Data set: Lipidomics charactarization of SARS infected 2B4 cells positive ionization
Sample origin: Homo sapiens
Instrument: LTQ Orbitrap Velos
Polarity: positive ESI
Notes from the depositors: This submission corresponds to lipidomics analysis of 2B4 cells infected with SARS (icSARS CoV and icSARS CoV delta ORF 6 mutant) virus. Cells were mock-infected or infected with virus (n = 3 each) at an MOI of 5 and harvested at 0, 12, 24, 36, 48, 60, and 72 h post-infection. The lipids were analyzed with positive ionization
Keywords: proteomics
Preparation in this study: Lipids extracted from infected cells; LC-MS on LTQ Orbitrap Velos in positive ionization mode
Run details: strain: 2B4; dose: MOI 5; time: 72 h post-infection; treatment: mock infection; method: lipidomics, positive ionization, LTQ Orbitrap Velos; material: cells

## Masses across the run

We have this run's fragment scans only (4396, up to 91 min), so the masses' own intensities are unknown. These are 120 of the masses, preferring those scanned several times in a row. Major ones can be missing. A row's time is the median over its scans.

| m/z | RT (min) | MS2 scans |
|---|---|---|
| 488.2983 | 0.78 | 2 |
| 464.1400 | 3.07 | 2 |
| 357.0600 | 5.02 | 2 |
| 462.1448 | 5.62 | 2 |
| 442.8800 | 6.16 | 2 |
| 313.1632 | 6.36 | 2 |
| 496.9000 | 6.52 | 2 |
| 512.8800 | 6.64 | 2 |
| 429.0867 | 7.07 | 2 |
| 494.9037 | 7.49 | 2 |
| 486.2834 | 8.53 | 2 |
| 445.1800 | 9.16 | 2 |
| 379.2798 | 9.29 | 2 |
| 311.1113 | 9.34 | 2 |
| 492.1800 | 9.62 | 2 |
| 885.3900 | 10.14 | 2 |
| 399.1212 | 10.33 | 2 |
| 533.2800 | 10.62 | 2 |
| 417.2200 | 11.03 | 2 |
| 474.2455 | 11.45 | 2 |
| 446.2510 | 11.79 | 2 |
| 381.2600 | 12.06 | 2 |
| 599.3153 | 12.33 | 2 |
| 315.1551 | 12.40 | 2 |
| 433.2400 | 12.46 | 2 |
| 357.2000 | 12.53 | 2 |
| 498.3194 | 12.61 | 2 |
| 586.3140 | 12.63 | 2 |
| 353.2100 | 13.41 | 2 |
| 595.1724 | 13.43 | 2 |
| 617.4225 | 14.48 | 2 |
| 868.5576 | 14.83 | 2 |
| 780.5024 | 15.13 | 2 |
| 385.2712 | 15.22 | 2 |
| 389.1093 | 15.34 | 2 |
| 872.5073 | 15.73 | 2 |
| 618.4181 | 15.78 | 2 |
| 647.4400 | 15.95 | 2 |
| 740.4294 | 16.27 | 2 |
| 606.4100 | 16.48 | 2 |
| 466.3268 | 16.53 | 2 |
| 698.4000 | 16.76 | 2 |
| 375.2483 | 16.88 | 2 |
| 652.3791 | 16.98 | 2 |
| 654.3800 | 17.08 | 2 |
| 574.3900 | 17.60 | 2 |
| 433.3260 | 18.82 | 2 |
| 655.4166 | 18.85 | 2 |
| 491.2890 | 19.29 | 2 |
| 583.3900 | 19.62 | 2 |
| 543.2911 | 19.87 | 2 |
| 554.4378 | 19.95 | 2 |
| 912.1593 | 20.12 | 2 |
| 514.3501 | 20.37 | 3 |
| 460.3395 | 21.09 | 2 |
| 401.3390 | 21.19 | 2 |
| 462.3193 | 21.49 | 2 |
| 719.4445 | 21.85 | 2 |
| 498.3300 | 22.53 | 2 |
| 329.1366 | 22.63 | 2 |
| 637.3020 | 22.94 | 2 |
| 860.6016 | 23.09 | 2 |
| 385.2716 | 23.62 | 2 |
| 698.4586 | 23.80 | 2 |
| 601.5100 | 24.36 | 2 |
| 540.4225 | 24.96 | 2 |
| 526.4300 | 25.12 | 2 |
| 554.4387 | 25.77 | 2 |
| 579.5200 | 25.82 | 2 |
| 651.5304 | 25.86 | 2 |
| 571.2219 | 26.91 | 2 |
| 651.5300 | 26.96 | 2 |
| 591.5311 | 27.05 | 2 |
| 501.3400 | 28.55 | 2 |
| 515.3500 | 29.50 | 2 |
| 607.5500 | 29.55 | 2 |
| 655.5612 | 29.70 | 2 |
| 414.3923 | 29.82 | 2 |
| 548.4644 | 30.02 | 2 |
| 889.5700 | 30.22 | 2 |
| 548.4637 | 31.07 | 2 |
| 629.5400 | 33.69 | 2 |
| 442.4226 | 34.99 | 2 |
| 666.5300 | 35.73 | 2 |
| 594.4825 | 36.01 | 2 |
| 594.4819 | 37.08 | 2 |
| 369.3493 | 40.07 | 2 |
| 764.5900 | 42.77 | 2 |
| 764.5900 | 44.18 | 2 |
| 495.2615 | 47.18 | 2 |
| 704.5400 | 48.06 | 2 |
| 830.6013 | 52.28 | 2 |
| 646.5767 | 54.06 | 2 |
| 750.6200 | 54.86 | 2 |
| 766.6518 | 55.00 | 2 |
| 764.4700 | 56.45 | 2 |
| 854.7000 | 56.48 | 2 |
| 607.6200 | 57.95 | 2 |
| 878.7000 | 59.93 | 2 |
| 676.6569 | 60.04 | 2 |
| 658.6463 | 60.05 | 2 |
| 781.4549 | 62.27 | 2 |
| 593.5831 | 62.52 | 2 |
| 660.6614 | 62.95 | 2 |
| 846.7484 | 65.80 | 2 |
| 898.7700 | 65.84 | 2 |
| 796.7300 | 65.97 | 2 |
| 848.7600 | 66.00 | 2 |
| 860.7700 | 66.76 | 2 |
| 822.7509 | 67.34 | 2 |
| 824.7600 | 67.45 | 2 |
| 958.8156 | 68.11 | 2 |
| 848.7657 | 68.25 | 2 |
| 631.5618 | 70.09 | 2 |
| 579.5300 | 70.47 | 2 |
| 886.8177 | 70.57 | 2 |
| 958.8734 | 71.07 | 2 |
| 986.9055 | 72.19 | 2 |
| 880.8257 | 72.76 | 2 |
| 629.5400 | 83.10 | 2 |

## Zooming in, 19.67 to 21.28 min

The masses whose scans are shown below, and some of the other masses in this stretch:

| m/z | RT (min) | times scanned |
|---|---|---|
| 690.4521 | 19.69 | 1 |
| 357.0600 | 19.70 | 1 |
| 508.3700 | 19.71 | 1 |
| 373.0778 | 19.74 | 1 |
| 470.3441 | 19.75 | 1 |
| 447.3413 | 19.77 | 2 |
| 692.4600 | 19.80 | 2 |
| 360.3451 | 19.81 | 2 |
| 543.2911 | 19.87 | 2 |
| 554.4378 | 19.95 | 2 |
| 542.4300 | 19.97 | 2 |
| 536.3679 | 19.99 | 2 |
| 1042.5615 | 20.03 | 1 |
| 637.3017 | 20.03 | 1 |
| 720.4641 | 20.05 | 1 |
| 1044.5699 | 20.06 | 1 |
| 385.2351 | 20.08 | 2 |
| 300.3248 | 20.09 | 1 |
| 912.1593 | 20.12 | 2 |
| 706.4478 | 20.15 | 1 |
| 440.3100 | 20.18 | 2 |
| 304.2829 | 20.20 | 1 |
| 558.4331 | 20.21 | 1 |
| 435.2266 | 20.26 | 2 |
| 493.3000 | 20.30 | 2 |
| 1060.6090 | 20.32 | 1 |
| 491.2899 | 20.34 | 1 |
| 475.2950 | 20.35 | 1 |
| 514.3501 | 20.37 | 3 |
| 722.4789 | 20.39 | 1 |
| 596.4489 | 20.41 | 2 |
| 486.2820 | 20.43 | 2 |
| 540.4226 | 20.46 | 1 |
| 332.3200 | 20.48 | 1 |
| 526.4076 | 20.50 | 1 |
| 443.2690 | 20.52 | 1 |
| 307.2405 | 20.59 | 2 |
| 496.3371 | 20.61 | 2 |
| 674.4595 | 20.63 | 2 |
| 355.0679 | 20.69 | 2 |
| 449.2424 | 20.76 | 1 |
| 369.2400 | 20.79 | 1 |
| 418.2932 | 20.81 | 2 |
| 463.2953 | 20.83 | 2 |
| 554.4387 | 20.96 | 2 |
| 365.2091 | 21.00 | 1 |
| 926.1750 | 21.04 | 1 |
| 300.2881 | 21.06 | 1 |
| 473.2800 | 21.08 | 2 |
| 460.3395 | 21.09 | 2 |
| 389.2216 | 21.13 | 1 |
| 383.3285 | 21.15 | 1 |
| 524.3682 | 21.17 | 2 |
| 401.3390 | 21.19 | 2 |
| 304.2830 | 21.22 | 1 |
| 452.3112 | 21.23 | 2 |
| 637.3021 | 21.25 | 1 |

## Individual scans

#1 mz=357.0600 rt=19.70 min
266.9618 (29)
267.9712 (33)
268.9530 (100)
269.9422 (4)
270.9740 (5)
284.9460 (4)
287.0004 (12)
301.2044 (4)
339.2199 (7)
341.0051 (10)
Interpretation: Likely inorganic or metal-containing ion. This scan alone may not settle the call. Estimated probability 0.78.

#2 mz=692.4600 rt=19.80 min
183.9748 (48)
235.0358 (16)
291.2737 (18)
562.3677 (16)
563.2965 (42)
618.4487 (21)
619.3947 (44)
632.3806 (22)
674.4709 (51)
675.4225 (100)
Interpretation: Best ion formula, uncertain: C41H62N3O6+. This scan alone may not settle the call.

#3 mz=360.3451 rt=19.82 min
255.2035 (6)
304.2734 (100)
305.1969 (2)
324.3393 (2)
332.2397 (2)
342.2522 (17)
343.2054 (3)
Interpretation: Composition C21H46NO3+; not identified further. This scan alone may not settle the call. Much of the strong signal is not assigned to this ion.

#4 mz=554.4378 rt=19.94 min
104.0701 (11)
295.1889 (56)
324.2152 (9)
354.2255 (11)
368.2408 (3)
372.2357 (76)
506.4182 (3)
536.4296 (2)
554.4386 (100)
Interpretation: Best ion formula, uncertain: C32H60NO6+. This scan alone may not settle the call. Estimated probability 0.72.
Peaks:
104.0701 C4H10NO2+
295.1889 C17H27O4+
324.2152 C18H30NO4+
354.2255 C19H32NO5+
372.2357 C19H34NO6+
506.4182 C31H56NO4+ (loss of CH4O2)
554.4386 precursor

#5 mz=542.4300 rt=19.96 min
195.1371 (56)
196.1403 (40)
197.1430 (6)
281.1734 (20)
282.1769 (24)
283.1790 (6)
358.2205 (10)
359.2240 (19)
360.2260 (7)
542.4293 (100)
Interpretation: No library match. No confident formula.

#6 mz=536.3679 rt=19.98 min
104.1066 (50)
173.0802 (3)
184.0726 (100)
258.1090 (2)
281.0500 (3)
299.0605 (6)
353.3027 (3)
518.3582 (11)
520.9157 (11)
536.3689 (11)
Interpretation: lysophosphatidylcholine; LPC 19:1; C27H54NO7P; [M+H]+.
Peaks:
104.1066 C5H14NO+
184.0726 C5H15NO4P+
518.3582 C27H53NO6P+ (loss of H2O)
536.3689 precursor

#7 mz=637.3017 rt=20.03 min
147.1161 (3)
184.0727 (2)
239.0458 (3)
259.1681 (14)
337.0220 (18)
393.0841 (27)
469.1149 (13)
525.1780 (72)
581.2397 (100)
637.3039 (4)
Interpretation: Tentatively CC(C)(C)c1ccc(OP2(=O)OCC3(CO2)COP(=O)(Oc2ccc(C(C)(C)C)cc2C(C)(C)C)OC3)c(C(C)(C)C)c1 (C33H50O8P2, [M+H]+). This scan alone may not settle the call. Estimated probability 0.60.
Peaks:
259.1681 C17H23O2+
337.0220 C11H15O8P2+
393.0841 C15H23O8P2+
469.1149 C21H27O8P2+
525.1780 C25H35O8P2+
581.2397 C29H43O8P2+ (loss of C4H8)
637.3039 precursor
Structure candidates for C33H50O8P2 [M+H]+, most likely first:
CC(C)(C)c1ccc(OP2(=O)OCC3(CO2)COP(=O)(Oc2ccc(C(C)(C)C)cc2C(C)(C)C)OC3)c(C(C)(C)C)c1, p=60%
none of these, p=40%

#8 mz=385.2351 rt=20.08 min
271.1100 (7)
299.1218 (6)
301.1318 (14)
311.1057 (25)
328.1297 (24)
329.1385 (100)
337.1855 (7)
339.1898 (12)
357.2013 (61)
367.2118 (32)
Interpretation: Composition C24H33O4+; not identified further. This scan alone may not settle the call. Much of the strong signal is not assigned to this ion.

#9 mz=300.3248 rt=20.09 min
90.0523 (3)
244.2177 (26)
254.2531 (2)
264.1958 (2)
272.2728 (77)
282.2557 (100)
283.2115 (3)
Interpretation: Composition C19H42NO+; not identified further. This scan alone may not settle the call. Much of the strong signal is not assigned to this ion.

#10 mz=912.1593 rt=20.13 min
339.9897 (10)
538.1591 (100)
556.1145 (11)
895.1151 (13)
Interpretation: Tentatively 3-Hydroxy-3-methylglutaryl-CoA, CC(O)(CC(=O)O)CC(=O)SCCNC(=O)CCNC(=O)C(O)C(C)(C)COP(=O)(O)OP(=O)(O)OCC1OC(n2cnc3c(N)ncnc32)C(O)C1OP(=O)(O)O (C27H44N7O20P3S, [M+H]+). This scan alone may not settle the call. Estimated probability 0.53.
Structure candidates for C27H44N7O20P3S [M+H]+, most likely first:
3-Hydroxy-3-methylglutaryl-CoA, CC(O)(CC(=O)O)CC(=O)SCCNC(=O)CCNC(=O)C(O)C(C)(C)COP(=O)(O)OP(=O)(O)OCC1OC(n2cnc3c(N)ncnc32)C(O)C1OP(=O)(O)O, p=53%
3-Hydroxyadipyl-CoA, CC(C)(COP(=O)(O)OP(=O)(O)OCC1OC(n2cnc3c(N)ncnc32)C(O)C1OP(=O)(O)O)C(O)C(=O)NCCC(=O)NCCSC(=O)CC(O)CCC(=O)O, p=5%
none of these, p=42%

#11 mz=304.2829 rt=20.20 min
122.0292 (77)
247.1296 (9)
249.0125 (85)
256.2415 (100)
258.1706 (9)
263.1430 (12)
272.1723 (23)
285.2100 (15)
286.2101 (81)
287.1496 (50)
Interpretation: Best ion formula, uncertain: C17H38NO3+. This scan alone may not settle the call. Much of the strong signal is not assigned to this ion.

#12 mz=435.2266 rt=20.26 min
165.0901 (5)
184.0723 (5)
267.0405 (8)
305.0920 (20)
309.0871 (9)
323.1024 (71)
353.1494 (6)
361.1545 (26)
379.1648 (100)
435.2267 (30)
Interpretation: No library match. Formula candidates: C24H36O5P+, score 0.42. Mass differences fit C4H8 to 379.1648.

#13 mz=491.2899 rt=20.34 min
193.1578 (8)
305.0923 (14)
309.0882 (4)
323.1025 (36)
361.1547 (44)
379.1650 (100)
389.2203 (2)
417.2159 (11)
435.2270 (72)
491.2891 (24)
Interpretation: Ion C28H44O5P+, likely [M+H]+ of C28H43O5P; structure open. Estimated probability 0.85.
Peaks:
193.1578 C13H21O+
305.0923 C16H18O4P+
323.1025 C16H20O5P+
361.1547 C20H26O4P+
379.1650 C20H28O5P+
417.2159 C24H34O4P+ (loss of C4H10O)
435.2270 C24H36O5P+ (loss of C4H8)
491.2891 precursor

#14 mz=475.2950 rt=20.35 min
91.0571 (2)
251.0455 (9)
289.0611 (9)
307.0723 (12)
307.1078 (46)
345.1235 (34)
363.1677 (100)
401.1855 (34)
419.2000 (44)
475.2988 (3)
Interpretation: Best ion formula, uncertain: C28H44O4P+. Much of the strong signal is not assigned to this ion.

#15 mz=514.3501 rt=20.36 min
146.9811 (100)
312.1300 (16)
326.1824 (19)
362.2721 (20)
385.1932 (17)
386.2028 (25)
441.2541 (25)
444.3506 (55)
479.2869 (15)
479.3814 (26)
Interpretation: Best ion formula, uncertain: C31H48NO5+. This scan alone may not settle the call. Much of the strong signal is not assigned to this ion.

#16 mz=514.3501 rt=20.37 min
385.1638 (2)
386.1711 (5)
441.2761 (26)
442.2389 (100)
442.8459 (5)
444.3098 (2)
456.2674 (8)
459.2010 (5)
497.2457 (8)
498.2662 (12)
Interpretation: Best ion formula, uncertain: C31H48NO5+. This scan alone may not settle the call. Much of the strong signal is not assigned to this ion.

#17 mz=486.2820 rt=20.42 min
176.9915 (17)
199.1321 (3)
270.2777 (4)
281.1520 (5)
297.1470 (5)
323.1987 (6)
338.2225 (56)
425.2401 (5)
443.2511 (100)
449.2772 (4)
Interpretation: Best ion formula, uncertain: C28H40NO6+. This scan alone may not settle the call. Much of the strong signal is not assigned to this ion.

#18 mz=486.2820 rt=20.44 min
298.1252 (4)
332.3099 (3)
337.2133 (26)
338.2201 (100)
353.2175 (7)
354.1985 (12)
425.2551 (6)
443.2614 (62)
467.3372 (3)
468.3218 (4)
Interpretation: Best ion formula, uncertain: C28H40NO6+. This scan alone may not settle the call. Much of the strong signal is not assigned to this ion.

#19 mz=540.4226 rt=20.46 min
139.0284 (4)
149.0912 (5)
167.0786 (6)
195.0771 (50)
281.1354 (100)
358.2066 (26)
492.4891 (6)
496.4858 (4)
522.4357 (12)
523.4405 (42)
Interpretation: Best ion formula, uncertain: C31H58NO6+. This scan alone may not settle the call. Much of the strong signal is not assigned to this ion.

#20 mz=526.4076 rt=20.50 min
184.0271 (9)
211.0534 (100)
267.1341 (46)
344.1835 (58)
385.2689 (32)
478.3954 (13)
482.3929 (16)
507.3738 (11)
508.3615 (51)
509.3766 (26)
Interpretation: Best ion formula, uncertain: C30H56NO6+. This scan alone may not settle the call.

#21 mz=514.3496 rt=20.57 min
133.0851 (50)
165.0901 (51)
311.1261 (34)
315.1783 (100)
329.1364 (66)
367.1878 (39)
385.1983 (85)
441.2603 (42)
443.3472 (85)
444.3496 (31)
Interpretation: Ion C31H48NO5+, likely [M+NH4]+ of C31H44O5; structure open. Estimated probability 0.77.
Peaks:
165.0901 C10H13O2+
329.1364 C19H21O5+
385.1983 C23H29O5+
441.2603 C27H37O5+ (loss of C4H11N)

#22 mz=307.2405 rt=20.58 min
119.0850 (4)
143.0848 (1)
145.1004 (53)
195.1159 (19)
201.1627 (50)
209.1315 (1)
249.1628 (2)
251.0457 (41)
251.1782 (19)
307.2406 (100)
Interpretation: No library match. No confident formula. Mass differences fit C4H8 to 251.1782. Small ions: 145.1004 C11H13+, 119.0850 C9H11+.

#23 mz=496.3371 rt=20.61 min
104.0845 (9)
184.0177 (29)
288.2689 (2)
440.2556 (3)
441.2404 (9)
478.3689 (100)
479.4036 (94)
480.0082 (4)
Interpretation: Composition C24H51NO7P+; not identified further. This scan alone may not settle the call. Much of the strong signal is not assigned to this ion.

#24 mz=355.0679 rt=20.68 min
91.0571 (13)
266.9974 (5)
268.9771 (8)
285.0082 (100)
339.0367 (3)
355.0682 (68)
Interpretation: Likely siloxane background ion. Estimated probability 0.95.

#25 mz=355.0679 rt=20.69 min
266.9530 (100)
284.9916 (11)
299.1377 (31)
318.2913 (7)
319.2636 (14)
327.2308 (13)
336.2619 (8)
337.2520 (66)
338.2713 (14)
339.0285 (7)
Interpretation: Likely siloxane background ion. This scan alone may not settle the call. Estimated probability 0.93.

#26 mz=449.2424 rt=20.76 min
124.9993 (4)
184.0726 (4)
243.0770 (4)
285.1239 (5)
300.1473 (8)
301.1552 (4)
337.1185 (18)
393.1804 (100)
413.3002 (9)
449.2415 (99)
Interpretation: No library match. Formula candidates: C25H38O5P+, score 0.33. Mass differences fit C4H8 to 393.1804.

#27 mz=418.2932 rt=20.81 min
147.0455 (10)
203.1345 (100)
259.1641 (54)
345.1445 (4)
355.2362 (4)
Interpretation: Best ion formula, uncertain: C25H40NO4+. This scan alone may not settle the call. Much of the strong signal is not assigned to this ion.

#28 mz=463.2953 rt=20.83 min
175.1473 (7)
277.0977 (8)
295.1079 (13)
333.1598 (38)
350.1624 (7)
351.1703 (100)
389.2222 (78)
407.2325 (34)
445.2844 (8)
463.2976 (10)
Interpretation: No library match. Formula candidates: C27H44O4P+, score 0.30. Mass differences fit C4H8 to 407.2325.

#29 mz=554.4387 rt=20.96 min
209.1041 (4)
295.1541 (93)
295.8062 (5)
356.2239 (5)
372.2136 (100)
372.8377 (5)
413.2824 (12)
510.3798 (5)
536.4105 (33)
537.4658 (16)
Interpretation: Composition C32H60NO6+; not identified further. This scan alone may not settle the call.

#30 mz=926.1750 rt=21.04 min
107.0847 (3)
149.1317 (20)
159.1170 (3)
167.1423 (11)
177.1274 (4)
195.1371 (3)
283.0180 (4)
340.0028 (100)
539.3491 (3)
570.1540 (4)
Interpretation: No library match. No confident formula. Small ions: 167.1423 C11H19O+, 149.1317 C11H17+.

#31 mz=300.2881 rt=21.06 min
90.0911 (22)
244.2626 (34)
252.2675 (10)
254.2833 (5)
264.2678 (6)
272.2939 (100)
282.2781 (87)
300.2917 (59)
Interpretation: Ion C18H38NO2+, likely [M+H]+ of C18H37NO2; structure open. Estimated probability 0.99.
Peaks:
90.0911 C4H12NO+
244.2626 C15H34NO+ (loss of C3H4O)
252.2675 C17H34N+ (loss of CH4O2)
254.2833 C17H36N+ (loss of CH2O2)
264.2678 C18H34N+ (loss of 2 H2O)
272.2939 C17H38NO+ (loss of CO)
282.2781 C18H36NO+ (loss of H2O)
300.2917 precursor

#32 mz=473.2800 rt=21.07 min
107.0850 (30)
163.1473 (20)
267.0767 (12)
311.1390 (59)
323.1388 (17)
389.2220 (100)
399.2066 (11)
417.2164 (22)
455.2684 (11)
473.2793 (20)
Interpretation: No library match. Formula candidates: C28H42O4P+, score 0.17. Small ions: 163.1473 C12H19+, 107.0850 C8H11+.

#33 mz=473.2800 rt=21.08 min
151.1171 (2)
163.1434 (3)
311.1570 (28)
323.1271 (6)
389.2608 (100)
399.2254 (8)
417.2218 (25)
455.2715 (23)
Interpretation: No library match. Formula candidates: C27H41N2O3S+, score 0.75. If right, neutral C27H40N2O3S, [M+H]+. Under C27H41N2O3S+: peaks explained: 455.2715 C27H39N2O2S+, 389.2608 C23H37N2OS+, 311.1570 C19H23N2S+.

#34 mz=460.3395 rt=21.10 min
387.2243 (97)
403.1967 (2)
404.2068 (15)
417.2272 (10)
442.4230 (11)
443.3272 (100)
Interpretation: Composition C28H46NO4+; not identified further. This scan alone may not settle the call. Much of the strong signal is not assigned to this ion.

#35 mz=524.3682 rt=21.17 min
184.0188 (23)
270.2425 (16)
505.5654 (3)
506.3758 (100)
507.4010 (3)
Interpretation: Best ion formula, uncertain: C26H55NO7P+. This scan alone may not settle the call. Much of the strong signal is not assigned to this ion.

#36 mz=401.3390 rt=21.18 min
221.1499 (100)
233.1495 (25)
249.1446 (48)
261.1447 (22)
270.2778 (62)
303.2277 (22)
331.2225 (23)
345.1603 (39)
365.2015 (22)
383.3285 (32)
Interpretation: Best ion formula, uncertain: C27H45O2+.

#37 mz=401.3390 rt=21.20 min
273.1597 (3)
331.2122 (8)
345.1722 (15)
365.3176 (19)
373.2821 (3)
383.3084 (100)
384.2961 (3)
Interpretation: Composition C27H45O2+; not identified further. This scan alone may not settle the call. Much of the strong signal is not assigned to this ion.

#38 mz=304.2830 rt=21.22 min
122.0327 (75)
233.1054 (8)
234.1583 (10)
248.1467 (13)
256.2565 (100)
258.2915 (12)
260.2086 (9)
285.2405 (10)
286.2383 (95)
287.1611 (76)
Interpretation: Composition C17H38NO3+; not identified further. This scan alone may not settle the call. Much of the strong signal is not assigned to this ion.

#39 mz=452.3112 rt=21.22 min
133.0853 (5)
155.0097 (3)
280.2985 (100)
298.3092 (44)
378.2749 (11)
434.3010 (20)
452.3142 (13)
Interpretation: Tentatively the lipid LPE O-17:1 (C22H46NO6P, [M+H]+). Estimated probability 0.64.
Peaks:
280.2985 C19H38N+
298.3092 C19H40NO+
378.2749 C19H41NO4P+ (loss of C3H6O2)
434.3010 C22H45NO5P+ (loss of H2O)
452.3142 precursor

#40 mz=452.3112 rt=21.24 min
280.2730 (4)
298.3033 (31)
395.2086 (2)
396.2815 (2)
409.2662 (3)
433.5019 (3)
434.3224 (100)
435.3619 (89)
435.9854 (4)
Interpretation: Composition C22H47NO6P+; not identified further. This scan alone may not settle the call. Much of the strong signal is not assigned to this ion.

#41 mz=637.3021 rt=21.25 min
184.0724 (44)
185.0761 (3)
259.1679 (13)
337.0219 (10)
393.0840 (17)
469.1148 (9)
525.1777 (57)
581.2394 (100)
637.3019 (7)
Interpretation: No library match. Formula candidates: C28H46N4NaO11+, score 0.13. Mass differences fit C4H8 to 581.2394.

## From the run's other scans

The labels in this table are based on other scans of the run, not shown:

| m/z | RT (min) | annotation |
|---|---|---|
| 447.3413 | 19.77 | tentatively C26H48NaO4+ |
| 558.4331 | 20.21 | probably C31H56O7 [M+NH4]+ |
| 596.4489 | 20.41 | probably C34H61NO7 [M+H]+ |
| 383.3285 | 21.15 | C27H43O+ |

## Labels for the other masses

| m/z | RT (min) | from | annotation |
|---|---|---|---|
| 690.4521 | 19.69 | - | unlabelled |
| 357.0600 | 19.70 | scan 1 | probably an inorganic or metal-containing ion |
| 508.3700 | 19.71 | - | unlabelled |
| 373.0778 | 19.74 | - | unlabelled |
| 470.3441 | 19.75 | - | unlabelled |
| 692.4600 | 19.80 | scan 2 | tentatively C41H62N3O6+ |
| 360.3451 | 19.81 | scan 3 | probably C21H46NO3+ (the spectrum may be mixed) |
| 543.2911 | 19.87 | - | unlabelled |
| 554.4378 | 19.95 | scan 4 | tentatively C32H60NO6+ |
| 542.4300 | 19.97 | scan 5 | unlabelled |
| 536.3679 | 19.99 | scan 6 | LPC 19:1, C27H54NO7P [M+H]+ |
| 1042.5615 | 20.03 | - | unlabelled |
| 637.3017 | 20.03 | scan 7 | tentatively CC(C)(C)c1ccc(OP2(=O)OCC3(CO2)COP(=O)(Oc2ccc(C(C)(C)C)cc2C(C)(C)C)OC3)c(C(C)(C)C)c1, C33H50O8P2 [M+H]+, usually a lab contaminant |
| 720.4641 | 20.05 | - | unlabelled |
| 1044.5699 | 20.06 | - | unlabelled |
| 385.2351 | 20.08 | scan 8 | probably C24H33O4+ (the spectrum may be mixed) |
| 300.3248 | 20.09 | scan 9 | probably C19H42NO+ (the spectrum may be mixed) |
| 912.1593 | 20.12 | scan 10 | tentatively 3-Hydroxy-3-methylglutaryl-CoA, C27H44N7O20P3S [M+H]+ |
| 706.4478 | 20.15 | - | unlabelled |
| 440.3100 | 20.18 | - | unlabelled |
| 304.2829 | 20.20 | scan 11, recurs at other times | tentatively C17H38NO3+ (the spectrum may be mixed) (perhaps background, or a peak's tail) |
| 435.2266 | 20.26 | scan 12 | unlabelled |
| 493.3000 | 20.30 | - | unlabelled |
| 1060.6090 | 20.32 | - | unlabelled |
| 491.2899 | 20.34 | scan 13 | probably C28H43O5P [M+H]+ |
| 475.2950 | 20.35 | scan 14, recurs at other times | tentatively C28H44O4P+ (the spectrum may be mixed) (perhaps background, or a peak's tail) |
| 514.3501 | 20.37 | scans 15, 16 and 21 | probably C31H44O5 [M+NH4]+ |
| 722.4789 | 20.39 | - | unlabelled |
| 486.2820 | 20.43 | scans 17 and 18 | tentatively C28H40NO6+ (the spectrum may be mixed) |
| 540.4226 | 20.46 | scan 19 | tentatively C31H58NO6+ (the spectrum may be mixed) |
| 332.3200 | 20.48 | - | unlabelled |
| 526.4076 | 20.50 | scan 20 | tentatively C30H56NO6+ |
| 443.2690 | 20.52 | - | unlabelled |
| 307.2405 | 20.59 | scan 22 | unlabelled |
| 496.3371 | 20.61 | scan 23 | probably C24H51NO7P+ (the spectrum may be mixed) |
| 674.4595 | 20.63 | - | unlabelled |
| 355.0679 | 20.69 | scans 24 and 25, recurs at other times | probably a siloxane background ion (perhaps background, or a peak's tail) |
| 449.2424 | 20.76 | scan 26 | unlabelled |
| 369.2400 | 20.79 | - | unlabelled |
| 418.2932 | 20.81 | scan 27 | tentatively C25H40NO4+ (the spectrum may be mixed) |
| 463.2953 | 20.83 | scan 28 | unlabelled |
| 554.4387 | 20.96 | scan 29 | probably C32H60NO6+ |
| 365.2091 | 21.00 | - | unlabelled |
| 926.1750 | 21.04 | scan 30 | unlabelled |
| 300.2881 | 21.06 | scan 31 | probably C18H37NO2 [M+H]+ |
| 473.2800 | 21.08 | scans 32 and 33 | unlabelled |
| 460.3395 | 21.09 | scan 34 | probably C28H46NO4+ (the spectrum may be mixed) |
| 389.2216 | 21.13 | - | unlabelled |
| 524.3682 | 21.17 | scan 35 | tentatively C26H55NO7P+ (the spectrum may be mixed) |
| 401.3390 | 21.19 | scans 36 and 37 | tentatively C27H45O2+ |
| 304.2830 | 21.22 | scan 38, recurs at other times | probably C17H38NO3+ (the spectrum may be mixed) (perhaps background, or a peak's tail) |
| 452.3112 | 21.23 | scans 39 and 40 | tentatively LPE O-17:1, C22H46NO6P [M+H]+ |
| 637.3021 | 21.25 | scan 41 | unlabelled |